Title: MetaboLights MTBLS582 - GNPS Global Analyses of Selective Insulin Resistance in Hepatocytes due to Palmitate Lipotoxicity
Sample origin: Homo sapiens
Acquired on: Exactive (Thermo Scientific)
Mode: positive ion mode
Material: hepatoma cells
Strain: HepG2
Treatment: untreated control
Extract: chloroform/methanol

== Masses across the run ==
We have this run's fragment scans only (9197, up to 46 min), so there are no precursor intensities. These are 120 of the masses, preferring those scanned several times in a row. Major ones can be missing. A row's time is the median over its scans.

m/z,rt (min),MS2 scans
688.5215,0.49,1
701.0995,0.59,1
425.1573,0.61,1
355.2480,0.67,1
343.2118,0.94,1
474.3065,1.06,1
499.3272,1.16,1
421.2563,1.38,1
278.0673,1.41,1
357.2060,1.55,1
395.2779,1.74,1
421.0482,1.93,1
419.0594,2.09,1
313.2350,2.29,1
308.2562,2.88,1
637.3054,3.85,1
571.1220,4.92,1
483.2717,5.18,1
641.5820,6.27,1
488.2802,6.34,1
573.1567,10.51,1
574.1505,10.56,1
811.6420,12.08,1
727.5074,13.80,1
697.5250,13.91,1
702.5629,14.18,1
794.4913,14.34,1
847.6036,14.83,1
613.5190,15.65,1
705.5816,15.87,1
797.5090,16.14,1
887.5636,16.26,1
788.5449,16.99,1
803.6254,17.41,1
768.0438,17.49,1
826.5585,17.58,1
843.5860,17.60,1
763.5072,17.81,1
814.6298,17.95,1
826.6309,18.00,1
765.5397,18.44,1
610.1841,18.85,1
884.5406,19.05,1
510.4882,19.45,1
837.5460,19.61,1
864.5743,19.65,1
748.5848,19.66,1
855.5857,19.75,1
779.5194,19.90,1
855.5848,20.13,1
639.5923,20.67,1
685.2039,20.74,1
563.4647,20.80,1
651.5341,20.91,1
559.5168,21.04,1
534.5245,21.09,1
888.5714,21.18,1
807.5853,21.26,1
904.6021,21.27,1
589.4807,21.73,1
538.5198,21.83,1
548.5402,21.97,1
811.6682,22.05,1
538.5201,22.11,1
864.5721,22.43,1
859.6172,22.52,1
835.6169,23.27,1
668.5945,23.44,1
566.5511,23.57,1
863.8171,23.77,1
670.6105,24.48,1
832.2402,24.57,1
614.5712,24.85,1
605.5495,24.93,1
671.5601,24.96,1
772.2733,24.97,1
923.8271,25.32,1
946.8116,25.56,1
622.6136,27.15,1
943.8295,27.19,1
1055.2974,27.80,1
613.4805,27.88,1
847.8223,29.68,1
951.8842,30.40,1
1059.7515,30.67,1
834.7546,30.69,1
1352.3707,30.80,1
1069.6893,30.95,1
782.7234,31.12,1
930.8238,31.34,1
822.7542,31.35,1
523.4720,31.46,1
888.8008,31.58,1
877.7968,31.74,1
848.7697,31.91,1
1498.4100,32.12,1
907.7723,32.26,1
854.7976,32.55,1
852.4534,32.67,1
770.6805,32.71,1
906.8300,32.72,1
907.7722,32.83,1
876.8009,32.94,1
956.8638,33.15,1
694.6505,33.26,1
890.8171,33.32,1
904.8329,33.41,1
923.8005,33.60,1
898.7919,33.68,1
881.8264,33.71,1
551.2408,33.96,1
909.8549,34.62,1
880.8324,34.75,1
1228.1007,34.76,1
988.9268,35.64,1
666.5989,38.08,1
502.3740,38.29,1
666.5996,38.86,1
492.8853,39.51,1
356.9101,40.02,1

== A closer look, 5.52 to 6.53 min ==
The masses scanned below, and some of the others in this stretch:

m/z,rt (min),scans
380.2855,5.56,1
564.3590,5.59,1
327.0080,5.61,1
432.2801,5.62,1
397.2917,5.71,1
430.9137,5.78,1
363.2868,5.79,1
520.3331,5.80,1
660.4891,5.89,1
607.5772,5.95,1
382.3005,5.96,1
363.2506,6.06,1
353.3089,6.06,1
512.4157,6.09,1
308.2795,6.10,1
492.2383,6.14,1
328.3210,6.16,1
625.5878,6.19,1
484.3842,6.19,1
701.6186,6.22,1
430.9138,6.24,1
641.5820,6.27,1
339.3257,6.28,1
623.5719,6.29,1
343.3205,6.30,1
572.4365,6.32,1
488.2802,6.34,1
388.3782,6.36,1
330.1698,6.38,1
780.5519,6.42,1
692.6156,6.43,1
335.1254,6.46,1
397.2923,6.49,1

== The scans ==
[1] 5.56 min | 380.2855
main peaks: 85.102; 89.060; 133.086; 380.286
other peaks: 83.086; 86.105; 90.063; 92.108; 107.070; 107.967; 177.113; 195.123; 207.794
By mass alone: 107.070 C4H11O3+, 89.060 C4H9O2+, 85.102 C6H13+, 83.086 C6H11+. Often a marker: 89.060 (polyethylene glycol unit); isomers are possible.

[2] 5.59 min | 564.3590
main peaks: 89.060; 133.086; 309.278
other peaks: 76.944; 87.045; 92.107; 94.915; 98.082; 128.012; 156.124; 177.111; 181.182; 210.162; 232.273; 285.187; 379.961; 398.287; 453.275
Best ion formula, uncertain: C24H54NO13+.

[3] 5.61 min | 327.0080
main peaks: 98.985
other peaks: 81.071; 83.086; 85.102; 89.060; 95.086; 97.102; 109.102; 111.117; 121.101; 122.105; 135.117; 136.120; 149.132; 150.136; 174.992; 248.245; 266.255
C9H19Cl3O4P+; most likely C9H18Cl3O4P as [M+H]+. No structure assigned.

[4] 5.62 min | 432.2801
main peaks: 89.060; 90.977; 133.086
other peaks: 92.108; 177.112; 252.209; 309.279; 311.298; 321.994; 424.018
By mass alone: 133.086 C6H13O3+, 89.060 C4H9O2+. Often a marker: 133.086 (polyethylene glycol unit), 89.060 (polyethylene glycol unit); isomers are possible.

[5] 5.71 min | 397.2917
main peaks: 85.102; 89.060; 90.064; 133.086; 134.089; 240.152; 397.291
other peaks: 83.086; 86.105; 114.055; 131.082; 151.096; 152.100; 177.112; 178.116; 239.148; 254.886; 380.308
By mass alone: 133.086 C6H13O3+, 131.082 C5H11N2O2+, 89.060 C4H9O2+, 85.102 C6H13+. Often a marker: 133.086 (polyethylene glycol unit), 89.060 (polyethylene glycol unit); isomers are possible.

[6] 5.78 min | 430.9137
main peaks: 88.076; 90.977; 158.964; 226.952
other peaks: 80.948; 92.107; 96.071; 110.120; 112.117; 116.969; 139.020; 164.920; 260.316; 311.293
Likely salt cluster ion. Confidence 0.84.

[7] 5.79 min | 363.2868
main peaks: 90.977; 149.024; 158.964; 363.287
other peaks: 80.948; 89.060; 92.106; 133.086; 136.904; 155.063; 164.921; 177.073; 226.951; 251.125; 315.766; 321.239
By mass alone: 149.024 C8H5O3+, 89.060 C4H9O2+. Often a marker: 149.024 (phthalate), 89.060 (polyethylene glycol unit); isomers are possible.

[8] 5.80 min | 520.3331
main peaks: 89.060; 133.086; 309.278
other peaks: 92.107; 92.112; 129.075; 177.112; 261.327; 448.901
Best ion formula, uncertain: C22H50NO12+.

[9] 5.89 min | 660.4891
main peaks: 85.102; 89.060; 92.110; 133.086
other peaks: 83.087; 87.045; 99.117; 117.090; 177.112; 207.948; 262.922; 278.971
[M+NH4]+ of C32H66O12; a weak lead is CCCCCCCCCCOCCOCCOCCOCCOCCOCCOCCOCCOCCOCCOCCO or something close to it. Confidence 0.52. Class: Organooxygen compounds.
Fragment ions: 83.087: C6H11+; 85.102: C6H13+; 87.045: C4H7O2+; 89.060: C4H9O2+; 99.117: C7H15+; 133.086: C6H13O3+; 177.112: C8H17O4+
Structure candidates for C32H66O12 [M+NH4]+, most likely first: CCCCCCCCCCOCCOCCOCCOCCOCCOCCOCCOCCOCCOCCOCCO, p=35%; none of these, p=65%

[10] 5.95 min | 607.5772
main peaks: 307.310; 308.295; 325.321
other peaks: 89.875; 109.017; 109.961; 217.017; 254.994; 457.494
Best ion formula, uncertain: C38H75N2O3+. This scan alone may not settle the call.

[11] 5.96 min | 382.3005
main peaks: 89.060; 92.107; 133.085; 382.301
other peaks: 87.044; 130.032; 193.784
By mass alone: 89.060 C4H9O2+, 87.044 C4H7O2+. Often a marker: 89.060 (polyethylene glycol unit); isomers are possible.

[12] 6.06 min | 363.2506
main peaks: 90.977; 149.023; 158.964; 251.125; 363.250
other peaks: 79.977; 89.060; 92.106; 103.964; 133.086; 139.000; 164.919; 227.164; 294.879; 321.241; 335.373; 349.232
Ion formula C20H36NaO4+; adduct and structure open.

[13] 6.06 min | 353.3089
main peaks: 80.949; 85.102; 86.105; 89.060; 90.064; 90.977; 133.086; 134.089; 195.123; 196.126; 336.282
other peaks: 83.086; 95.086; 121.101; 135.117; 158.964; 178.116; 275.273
Losses from the precursor: NH3 to 336.282. By mass alone: 121.101 C9H13+, 95.086 C7H11+, 89.060 C4H9O2+, 85.102 C6H13+, 83.086 C6H11+. Often a marker: 89.060 (polyethylene glycol unit); isomers are possible.

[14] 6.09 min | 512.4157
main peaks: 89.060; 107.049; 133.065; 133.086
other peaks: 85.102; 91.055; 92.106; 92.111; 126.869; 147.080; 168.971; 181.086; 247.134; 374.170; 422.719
Best ion formula, uncertain: C26H58NO8+. The call may need more than this one scan. Confidence 0.73.
Fragment ions: 85.102: C6H13+; 89.060: C4H9O2+; 91.055: C7H7+; 107.049: C7H7O+; 133.065: C9H9O+; 133.086: C6H13O3+; 147.080: C10H11O+; 181.086: C10H13O3+
Structure candidates for C26H54O8 [M+NH4]+, most likely first: Dodecylheptaglycol, CCCCCCCCCCCCOCCOCCOCCOCCOCCOCCOCCO, p=45%; none of these, p=55%

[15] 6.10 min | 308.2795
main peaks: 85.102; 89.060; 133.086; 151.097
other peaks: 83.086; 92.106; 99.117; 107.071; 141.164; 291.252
[M+NH4]+ of C16H34O4; a weak lead is 2-[2-(2-decoxyethoxy)ethoxy]ethanol, CCCCCCCCCCOCCOCCOCCO or something close to it. Confidence 0.52.
Fragment ions: 85.102: C6H13+; 107.071: C4H11O3+; 151.097: C6H15O4+
Structure candidates for C16H34O4 [M+NH4]+, most likely first: 2-[2-(2-decoxyethoxy)ethoxy]ethanol, CCCCCCCCCCOCCOCCOCCO, p=44%; 2-[2-[2-(8-methylnonoxy)ethoxy]ethoxy]ethanol, CC(C)CCCCCCCOCCOCCOCCO, p=11%; none of these, p=45%

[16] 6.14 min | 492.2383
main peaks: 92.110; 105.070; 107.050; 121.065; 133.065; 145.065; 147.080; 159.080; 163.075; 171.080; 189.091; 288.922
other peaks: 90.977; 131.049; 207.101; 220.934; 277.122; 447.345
By mass alone: 145.065 C10H9O+, 121.065 C8H9O+, 107.050 C7H7O+, 105.070 C8H9+.

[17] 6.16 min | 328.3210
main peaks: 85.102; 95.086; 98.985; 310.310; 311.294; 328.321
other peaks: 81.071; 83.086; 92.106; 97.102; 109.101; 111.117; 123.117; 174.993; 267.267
Ion formula C20H42NO2+; adduct and structure open.

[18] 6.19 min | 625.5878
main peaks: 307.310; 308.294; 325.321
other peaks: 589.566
Ion formula C38H77N2O4+; adduct and structure open.

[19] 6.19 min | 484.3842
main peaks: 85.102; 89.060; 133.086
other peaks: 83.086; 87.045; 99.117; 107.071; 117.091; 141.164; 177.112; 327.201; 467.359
[M+NH4]+ of C24H50O8; a weak lead is CCCCCCCCCCOCCOCCOCCOCCOCCOCCOCCO or something close to it. Confidence 0.54. Class: Organooxygen compounds.
Fragment ions: 83.086: C6H11+; 85.102: C6H13+; 87.045: C4H7O2+; 89.060: C4H9O2+; 99.117: C7H15+; 133.086: C6H13O3+; 141.164: C10H21+; 177.112: C8H17O4+

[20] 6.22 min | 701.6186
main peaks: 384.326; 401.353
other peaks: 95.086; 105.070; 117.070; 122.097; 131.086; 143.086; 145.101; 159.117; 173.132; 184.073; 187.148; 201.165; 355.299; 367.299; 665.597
Best ion formula, uncertain: C44H81N2O4+. Confidence 0.67. Class: Fatty Acyls.
Fragment ions: 105.070: C8H9+; 117.070: C9H9+; 131.086: C10H11+; 145.101: C11H13+
Structure candidates for C44H80N2O4 [M+H]+, most likely first: CCCCCCC(O)CCCCCCCCCCC(=O)NCc1cccc(CNC(=O)CCCCCCCCCCC(O)CCCCCC)c1, p=33%; none of these, p=67%

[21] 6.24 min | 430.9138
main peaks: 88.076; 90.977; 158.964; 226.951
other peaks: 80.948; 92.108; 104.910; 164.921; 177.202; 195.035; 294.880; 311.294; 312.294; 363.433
Likely salt cluster ion. Confidence 0.84.

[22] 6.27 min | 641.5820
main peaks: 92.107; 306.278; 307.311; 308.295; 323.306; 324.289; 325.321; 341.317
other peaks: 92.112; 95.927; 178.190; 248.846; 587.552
C38H77N2O5+; most likely C38H76N2O5 as [M+H]+. No structure assigned.

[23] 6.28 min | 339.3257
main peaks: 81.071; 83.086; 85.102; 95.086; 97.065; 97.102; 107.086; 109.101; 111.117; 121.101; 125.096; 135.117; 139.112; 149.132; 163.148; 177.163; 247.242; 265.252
Ion formula C22H43O2+; adduct and structure open. Confidence 1.00. Class: Fatty Acyls.
Fragment ions: 81.071: C6H9+; 83.086: C6H11+; 85.102: C6H13+; 95.086: C7H11+; 97.065: C6H9O+; 97.102: C7H13+; 107.086: C8H11+; 109.101: C8H13+; 111.117: C8H15+; 121.101: C9H13+; 125.096: C8H13O+; 135.117: C10H15+; 139.112: C9H15O+; 149.132: C11H17+; 163.148: C12H19+; 177.163: C13H21+

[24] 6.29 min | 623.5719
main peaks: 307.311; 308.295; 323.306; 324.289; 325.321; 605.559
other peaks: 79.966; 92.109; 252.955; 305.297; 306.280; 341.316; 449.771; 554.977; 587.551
C38H75N2O4+; most likely C38H74N2O4 as [M+H]+. No structure assigned.

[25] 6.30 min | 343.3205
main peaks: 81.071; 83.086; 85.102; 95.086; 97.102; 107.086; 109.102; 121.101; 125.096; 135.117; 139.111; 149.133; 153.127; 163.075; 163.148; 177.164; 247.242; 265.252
C21H43O3+; most likely C21H42O3 as [M+H]+. No structure assigned. Confidence 0.99. Class: Fatty Acyls.
Fragment ions: 81.071: C6H9+; 83.086: C6H11+; 85.102: C6H13+; 95.086: C7H11+; 97.102: C7H13+; 107.086: C8H11+; 109.102: C8H13+; 121.101: C9H13+; 125.096: C8H13O+; 135.117: C10H15+; 139.111: C9H15O+; 149.133: C11H17+; 153.127: C10H17O+; 163.148: C12H19+; 177.164: C13H21+

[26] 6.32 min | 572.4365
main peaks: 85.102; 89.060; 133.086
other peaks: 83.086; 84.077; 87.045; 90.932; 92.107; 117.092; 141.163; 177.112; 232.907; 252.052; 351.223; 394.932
[M+NH4]+ of C28H58O10; a weak lead is CCCCCCCCCCOCCOCCOCCOCCOCCOCCOCCOCCOCCO or something close to it. Confidence 0.52. Class: Organooxygen compounds.
Fragment ions: 83.086: C6H11+; 85.102: C6H13+; 87.045: C4H7O2+; 89.060: C4H9O2+; 133.086: C6H13O3+; 177.112: C8H17O4+
Structure candidates for C28H58O10 [M+NH4]+, most likely first: CCCCCCCCCCOCCOCCOCCOCCOCCOCCOCCOCCOCCO, p=32%; CC(C)CCCCCCCOCCOCCOCCOCCOCCOCCOCCOCCOCCO, p=4%; none of these, p=64%

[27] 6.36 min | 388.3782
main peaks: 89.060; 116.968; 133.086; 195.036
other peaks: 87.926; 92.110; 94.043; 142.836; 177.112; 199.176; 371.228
By mass alone: 133.086 C6H13O3+, 89.060 C4H9O2+. Often a marker: 133.086 (polyethylene glycol unit), 89.060 (polyethylene glycol unit); isomers are possible.

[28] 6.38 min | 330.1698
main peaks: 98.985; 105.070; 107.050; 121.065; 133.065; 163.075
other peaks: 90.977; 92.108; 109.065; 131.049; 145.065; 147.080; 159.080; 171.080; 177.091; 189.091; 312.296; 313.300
[M+NH4]+ of C19H20O4; a weak lead is c1cc(OCC2CO2)ccc1Cc1ccc(OCC2CO2)cc1 or something close to it. Confidence 0.57. Class: Benzene and substituted derivatives.
Fragment ions: 105.070: C8H9+; 107.050: C7H7O+; 121.065: C8H9O+; 131.049: C9H7O+; 133.065: C9H9O+; 145.065: C10H9O+; 147.080: C10H11O+; 159.080: C11H11O+; 163.075: C10H11O2+; 177.091: C11H13O2+; 189.091: C12H13O2+
Structure candidates for C19H20O4 [M+NH4]+, most likely first: c1cc(OCC2CO2)ccc1Cc1ccc(OCC2CO2)cc1, p=15%; c1ccc(OCC2CO2)c(Cc2ccccc2OCC2CO2)c1, p=12%; c1ccc(OCC2CO2)c(Cc2ccc(OCC3CO3)cc2)c1, p=7%; none of these, p=66%

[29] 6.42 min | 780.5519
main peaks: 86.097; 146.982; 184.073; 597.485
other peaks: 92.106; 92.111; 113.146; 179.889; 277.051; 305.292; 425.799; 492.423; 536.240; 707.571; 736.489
C44H79NO8P+; most likely C44H78NO8P as [M+H]+. No structure assigned. This scan alone may not settle the call. Confidence 0.91.
Fragment ions: 86.097: C5H12N+; 184.073: C5H15NO4P+; 492.423: C34H54NO+

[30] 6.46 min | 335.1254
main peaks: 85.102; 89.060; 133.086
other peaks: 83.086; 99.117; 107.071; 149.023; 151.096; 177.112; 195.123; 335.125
C19H20NaO4+; most likely C19H20O4 as [M+Na]+. No structure assigned. This ion alone may not settle the call. Confidence 0.71.
Fragment ions: 83.086: C6H11+; 85.102: C6H13+; 107.071: C4H11O3+; 149.023: C8H5O3+; 335.125: precursor

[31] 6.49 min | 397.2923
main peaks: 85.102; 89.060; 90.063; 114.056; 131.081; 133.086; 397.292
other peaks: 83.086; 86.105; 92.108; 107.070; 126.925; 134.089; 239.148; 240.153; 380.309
By mass alone: 131.081 C5H11N2O2+, 114.056 C5H8NO2+, 89.060 C4H9O2+, 85.102 C6H13+. Often a marker: 89.060 (polyethylene glycol unit); isomers are possible.

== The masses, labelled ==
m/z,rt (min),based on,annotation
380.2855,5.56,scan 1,unassigned
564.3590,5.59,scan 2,tentatively C24H54NO13+
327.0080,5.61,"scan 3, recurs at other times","probably C9H18Cl3O4P [M+H]+ (perhaps background, or a peak's tail)"
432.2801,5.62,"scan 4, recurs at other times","unassigned (perhaps background, or a peak's tail)"
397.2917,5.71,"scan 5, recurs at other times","unassigned (perhaps background, or a peak's tail)"
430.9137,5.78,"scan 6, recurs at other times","probably a salt cluster ion (perhaps background, or a peak's tail)"
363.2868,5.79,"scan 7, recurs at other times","unassigned (perhaps background, or a peak's tail)"
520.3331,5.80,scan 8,tentatively C22H50NO12+
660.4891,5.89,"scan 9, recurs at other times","tentatively CCCCCCCCCCOCCOCCOCCOCCOCCOCCOCCOCCOCCOCCOCCO or an isomer, C32H66O12 [M+NH4]+, usually a lab contaminant (perhaps background, or a peak's tail)"
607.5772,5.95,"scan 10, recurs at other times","tentatively C38H75N2O3+ (perhaps background, or a peak's tail)"
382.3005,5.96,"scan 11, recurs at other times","unassigned (perhaps background, or a peak's tail)"
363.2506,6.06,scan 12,probably C20H36NaO4+
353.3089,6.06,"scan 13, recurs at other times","unassigned (perhaps background, or a peak's tail)"
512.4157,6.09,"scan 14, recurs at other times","tentatively C26H58NO8+ (perhaps background, or a peak's tail)"
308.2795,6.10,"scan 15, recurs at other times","tentatively 2-[2-(2-decoxyethoxy)ethoxy]ethanol or an isomer, C16H34O4 [M+NH4]+, usually a lab contaminant (perhaps background, or a peak's tail)"
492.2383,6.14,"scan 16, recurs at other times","unassigned (perhaps background, or a peak's tail)"
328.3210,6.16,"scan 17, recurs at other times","probably C20H42NO2+ (perhaps background, or a peak's tail)"
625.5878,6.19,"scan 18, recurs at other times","probably C38H77N2O4+ (perhaps background, or a peak's tail)"
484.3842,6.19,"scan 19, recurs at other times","tentatively CCCCCCCCCCOCCOCCOCCOCCOCCOCCOCCO or an isomer, C24H50O8 [M+NH4]+, usually a lab contaminant (perhaps background, or a peak's tail)"
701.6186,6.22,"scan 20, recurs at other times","tentatively C44H81N2O4+ (perhaps background, or a peak's tail)"
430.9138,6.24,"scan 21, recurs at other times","probably a salt cluster ion (perhaps background, or a peak's tail)"
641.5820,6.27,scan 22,probably C38H76N2O5 [M+H]+
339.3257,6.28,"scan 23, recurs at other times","C22H43O2+ (perhaps background, or a peak's tail)"
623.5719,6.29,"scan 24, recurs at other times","probably C38H74N2O4 [M+H]+ (perhaps background, or a peak's tail)"
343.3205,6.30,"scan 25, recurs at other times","probably C21H42O3 [M+H]+ (perhaps background, or a peak's tail)"
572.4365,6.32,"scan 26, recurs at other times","tentatively CCCCCCCCCCOCCOCCOCCOCCOCCOCCOCCOCCOCCO or an isomer, C28H58O10 [M+NH4]+, usually a lab contaminant (perhaps background, or a peak's tail)"
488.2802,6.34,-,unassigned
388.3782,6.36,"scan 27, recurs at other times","unassigned (perhaps background, or a peak's tail)"
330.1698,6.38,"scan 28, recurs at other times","tentatively c1cc(OCC2CO2)ccc1Cc1ccc(OCC2CO2)cc1 or an isomer, C19H20O4 [M+NH4]+, usually a lab contaminant (perhaps background, or a peak's tail)"
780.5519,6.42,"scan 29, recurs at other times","probably C44H78NO8P [M+H]+ (perhaps background, or a peak's tail)"
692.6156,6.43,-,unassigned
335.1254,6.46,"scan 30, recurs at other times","probably C19H20O4 [M+Na]+ (perhaps background, or a peak's tail)"
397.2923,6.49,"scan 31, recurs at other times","unassigned (perhaps background, or a peak's tail)"